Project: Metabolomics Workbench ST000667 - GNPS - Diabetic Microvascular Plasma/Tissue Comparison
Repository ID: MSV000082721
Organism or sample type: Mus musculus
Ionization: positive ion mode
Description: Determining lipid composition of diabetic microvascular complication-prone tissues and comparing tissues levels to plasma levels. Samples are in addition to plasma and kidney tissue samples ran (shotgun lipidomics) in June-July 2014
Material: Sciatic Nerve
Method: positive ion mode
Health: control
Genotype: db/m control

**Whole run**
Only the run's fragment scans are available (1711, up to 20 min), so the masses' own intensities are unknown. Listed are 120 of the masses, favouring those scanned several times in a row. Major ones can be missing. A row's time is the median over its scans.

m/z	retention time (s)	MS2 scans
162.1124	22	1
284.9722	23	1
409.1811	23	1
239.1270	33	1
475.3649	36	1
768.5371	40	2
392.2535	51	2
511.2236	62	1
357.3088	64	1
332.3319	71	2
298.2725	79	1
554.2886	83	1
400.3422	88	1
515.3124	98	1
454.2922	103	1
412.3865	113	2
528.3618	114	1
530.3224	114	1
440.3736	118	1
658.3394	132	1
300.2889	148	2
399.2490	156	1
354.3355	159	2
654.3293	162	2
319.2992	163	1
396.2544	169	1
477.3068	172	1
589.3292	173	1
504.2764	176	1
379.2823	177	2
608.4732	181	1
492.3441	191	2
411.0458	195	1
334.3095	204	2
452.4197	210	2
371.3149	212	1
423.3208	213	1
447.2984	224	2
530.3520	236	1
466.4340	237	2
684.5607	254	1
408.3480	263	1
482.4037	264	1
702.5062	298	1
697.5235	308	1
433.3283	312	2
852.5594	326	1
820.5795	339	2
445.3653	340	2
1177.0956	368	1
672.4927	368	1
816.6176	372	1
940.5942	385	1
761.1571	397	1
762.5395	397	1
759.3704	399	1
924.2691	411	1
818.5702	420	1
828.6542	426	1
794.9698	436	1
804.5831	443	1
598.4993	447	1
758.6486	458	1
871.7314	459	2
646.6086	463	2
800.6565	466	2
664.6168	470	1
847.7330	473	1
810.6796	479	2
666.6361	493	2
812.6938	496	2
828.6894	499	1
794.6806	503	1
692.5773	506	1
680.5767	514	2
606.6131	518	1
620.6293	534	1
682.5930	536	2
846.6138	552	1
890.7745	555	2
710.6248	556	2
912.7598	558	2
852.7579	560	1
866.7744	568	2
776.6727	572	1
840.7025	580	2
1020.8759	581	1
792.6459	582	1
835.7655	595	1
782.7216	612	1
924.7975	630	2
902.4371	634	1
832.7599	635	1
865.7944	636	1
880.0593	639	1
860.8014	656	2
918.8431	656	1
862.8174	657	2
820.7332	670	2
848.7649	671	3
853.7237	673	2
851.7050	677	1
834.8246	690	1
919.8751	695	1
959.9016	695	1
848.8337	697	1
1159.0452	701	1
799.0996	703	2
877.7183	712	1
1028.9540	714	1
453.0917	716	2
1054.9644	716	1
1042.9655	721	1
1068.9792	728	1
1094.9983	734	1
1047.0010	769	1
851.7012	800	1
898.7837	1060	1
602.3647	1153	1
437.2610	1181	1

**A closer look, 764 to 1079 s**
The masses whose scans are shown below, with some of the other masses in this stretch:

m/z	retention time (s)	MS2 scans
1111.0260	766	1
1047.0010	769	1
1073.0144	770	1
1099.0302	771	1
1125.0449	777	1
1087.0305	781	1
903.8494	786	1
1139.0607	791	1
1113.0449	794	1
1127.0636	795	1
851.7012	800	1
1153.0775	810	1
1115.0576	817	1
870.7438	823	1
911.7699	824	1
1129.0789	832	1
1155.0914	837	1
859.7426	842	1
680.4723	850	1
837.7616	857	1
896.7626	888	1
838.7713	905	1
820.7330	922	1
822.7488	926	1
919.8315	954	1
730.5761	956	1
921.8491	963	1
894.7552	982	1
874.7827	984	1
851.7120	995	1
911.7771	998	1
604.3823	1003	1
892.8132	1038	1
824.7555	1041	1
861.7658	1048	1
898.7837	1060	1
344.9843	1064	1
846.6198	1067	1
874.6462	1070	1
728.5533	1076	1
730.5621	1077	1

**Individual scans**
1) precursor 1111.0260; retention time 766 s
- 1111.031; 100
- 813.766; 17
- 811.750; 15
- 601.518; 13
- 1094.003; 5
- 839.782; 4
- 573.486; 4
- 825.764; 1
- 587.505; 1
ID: Tentative composition C72H136NO6+.
Annotated peaks:
  1111.031 C72H136NO6+ precursor
  839.782 C56H103O4+
  813.766 C54H101O4+
  811.750 C54H99O4+

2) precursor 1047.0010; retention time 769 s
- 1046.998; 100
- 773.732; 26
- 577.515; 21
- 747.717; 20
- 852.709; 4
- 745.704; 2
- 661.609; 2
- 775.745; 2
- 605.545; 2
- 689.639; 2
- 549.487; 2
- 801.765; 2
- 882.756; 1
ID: Tentative composition C67H132NO6+.
Annotated peaks:
  1046.998 C67H132NO6+ precursor
  801.765 C53H101O4+
  773.732 C50H95NO4+•
  745.704 C49H93O4+
  661.609 C43H81O4+

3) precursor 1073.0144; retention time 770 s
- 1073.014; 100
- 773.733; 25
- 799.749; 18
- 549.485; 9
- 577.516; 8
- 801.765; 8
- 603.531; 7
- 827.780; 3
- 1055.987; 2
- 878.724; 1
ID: Composition C69H134NO6+; not identified further.
Annotated peaks:
  1073.014 C69H134NO6+ precursor
  827.780 C54H101NO4+•
  801.765 C52H99NO4+•
  799.749 C52H97NO4+•
  773.733 C50H95NO4+•
  603.531 C39H71O4+

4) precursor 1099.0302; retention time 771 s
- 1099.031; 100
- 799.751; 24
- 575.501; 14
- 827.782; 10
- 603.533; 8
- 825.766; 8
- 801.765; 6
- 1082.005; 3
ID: Composition C71H136NO6+; not identified further.
Annotated peaks:
  1099.031 C71H136NO6+ precursor
  1082.005 C71H133O6+
  827.782 C55H103O4+
  825.766 C55H101O4+
  801.765 C52H99NO4+•
  799.751 C53H99O4+

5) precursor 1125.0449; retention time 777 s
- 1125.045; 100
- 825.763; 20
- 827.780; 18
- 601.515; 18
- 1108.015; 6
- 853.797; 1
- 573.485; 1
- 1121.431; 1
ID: Composition C73H138NO6+; not identified further.
Annotated peaks:
  1125.045 C73H138NO6+ precursor
  853.797 C57H105O4+
  827.780 C54H101NO4+•
  825.763 C54H99NO4+•

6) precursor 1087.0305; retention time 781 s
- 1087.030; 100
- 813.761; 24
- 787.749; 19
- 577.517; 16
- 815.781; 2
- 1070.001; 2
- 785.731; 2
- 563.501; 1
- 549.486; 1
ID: Tentative composition C70H136NO6+.
Annotated peaks:
  1087.030 C70H136NO6+ precursor
  815.781 C54H103O4+
  813.761 C53H99NO4+•
  787.749 C51H97NO4+•

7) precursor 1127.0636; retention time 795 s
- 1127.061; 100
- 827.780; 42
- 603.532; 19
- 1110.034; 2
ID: Composition C73H140NO6+; not identified further.
Annotated peaks:
  1127.061 C73H140NO6+ precursor
  827.780 C54H101NO4+•

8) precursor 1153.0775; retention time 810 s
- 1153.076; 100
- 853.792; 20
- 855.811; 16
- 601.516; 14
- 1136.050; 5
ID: Composition C75H142NO6+; not identified further.
Annotated peaks:
  1153.076 C75H142NO6+ precursor
  855.811 C56H105NO4+•
  853.792 C56H103NO4+•

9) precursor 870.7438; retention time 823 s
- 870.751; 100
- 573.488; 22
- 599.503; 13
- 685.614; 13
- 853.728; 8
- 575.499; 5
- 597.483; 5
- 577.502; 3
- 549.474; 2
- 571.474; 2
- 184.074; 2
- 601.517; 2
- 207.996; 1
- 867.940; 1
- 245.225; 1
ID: C55H100NO6+; most likely C55H96O6 as [M+NH4]+. No structure assigned.
Annotated peaks:
  870.751 C55H100NO6+ precursor
  853.728 C55H97O6+
  685.614 C45H81O4+
  601.517 C39H69O4+
  599.503 C39H67O4+
  573.488 C37H65O4+
  571.474 C37H63O4+
  549.474 C34H63NO4+•

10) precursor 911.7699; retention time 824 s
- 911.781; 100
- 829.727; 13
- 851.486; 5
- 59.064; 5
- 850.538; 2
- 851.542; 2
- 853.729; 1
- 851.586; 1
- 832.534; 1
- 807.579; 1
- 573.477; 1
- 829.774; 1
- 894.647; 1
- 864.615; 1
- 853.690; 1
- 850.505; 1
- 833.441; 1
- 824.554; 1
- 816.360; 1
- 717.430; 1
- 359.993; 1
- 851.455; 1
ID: Tentative composition C57H103N2O6+. Another ion of the same compound would help confirm this.

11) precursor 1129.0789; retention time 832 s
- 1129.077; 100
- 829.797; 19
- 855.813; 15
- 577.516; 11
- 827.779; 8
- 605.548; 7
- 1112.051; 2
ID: Composition C73H142NO6+; not identified further. Class: Glycerolipids.
Annotated peaks:
  1129.077 C73H142NO6+ precursor
  1112.051 C73H139O6+
  855.813 C57H107O4+
  829.797 C55H105O4+
  827.779 C54H101NO4+•

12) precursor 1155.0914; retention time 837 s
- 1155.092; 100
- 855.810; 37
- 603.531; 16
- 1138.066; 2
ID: Composition C75H144NO6+; not identified further.
Annotated peaks:
  1155.092 C75H144NO6+ precursor
  855.810 C56H105NO4+•

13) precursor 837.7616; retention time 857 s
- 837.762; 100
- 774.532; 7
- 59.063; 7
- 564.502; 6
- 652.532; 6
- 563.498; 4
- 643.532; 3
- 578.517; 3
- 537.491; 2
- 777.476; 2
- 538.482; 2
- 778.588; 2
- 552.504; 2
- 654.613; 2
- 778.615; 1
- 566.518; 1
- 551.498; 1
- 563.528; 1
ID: Composition C51H101N2O6+; not identified further. Another ion of the same compound would help confirm this.

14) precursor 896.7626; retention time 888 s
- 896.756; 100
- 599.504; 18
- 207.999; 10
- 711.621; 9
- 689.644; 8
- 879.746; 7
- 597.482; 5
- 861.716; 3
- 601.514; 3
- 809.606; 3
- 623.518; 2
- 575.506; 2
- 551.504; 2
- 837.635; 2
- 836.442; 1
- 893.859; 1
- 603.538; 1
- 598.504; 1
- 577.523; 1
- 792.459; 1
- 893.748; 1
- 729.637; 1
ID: The ion is best explained as C57H102NO6+.
Annotated peaks:
  879.746 C57H99O6+
  729.637 C47H85O5+
  711.621 C46H81NO4+•
  689.644 C45H85O4+
  623.518 C37H69NO6+•
  603.538 C39H71O4+
  599.504 C39H67O4+
  598.504 C35H68NO6+
  575.506 C37H67O4+
  551.504 C35H67O4+

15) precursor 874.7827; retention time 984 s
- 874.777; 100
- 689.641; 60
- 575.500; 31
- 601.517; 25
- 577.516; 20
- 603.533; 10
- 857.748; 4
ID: triacylglycerol; TG 52:3; C55H100O6; [M+NH4]+. Only the total of carbons and double bonds is known.
Annotated peaks:
  689.641 C45H85O4+
  603.533 C39H71O4+
  601.517 C39H69O4+
  577.516 C37H69O4+
  575.500 C37H67O4+

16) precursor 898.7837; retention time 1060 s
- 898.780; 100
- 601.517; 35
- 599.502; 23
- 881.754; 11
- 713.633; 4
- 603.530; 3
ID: Composition C57H104NO6+; not identified further.
Annotated peaks:
  898.780 C57H104NO6+ precursor
  713.633 C46H83NO4+•
  601.517 C39H69O4+
  599.502 C39H67O4+

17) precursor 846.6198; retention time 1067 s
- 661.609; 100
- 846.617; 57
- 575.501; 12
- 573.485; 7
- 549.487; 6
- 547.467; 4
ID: phosphatidylserine; PS 40:1; C46H88NO10P; [M+H]+.
Annotated peaks:
  846.617 C46H89NO10P+ precursor
  573.485 C37H65O4+
  549.487 C35H65O4+

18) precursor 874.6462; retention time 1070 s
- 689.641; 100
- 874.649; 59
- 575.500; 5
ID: PS 42:1, C48H92NO10P, [M+H]+; phosphatidylserine by its class-specific fragments.

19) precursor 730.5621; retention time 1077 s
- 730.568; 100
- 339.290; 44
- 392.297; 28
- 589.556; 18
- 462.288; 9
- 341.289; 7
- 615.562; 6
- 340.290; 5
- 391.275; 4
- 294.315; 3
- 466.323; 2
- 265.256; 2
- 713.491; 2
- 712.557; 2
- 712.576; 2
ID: Probably PE O-36:3, C41H78NO7P, as [M+H]+. The selected precursor is its M+2 isotope peak.

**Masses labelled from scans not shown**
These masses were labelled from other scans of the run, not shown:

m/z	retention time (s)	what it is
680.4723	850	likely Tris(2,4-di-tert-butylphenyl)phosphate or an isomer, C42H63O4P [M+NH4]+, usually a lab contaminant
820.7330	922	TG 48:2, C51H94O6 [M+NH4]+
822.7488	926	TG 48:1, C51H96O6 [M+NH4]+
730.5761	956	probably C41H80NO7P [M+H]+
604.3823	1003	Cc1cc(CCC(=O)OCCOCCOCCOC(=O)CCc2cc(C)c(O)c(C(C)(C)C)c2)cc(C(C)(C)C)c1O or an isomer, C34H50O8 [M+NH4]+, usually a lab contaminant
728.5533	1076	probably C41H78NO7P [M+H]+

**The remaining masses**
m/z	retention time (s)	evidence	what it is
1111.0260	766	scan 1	tentatively C72H136NO6+
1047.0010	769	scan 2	tentatively C67H132NO6+
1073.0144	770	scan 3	C69H134NO6+
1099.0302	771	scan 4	C71H136NO6+
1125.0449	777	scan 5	C73H138NO6+
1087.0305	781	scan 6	tentatively C70H136NO6+
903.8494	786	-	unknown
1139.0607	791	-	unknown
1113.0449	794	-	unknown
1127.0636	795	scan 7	C73H140NO6+
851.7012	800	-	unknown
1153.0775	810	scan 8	C75H142NO6+
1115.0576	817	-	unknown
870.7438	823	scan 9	probably C55H96O6 [M+NH4]+
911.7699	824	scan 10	tentatively C57H103N2O6+
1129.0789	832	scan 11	C73H142NO6+
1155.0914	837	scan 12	C75H144NO6+
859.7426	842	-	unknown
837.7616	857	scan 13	probably C51H101N2O6+
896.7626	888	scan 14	C57H102NO6+
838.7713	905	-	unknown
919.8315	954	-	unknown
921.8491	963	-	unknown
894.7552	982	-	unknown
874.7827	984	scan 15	TG 52:3, C55H100O6 [M+NH4]+
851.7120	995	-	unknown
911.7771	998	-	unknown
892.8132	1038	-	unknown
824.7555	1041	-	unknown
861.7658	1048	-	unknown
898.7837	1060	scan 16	C57H104NO6+
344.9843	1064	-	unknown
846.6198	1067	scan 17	PS 40:1, C46H88NO10P [M+H]+
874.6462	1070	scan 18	PS 42:1, C48H92NO10P [M+H]+
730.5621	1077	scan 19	perhaps an isotope peak of C41H79NO7P+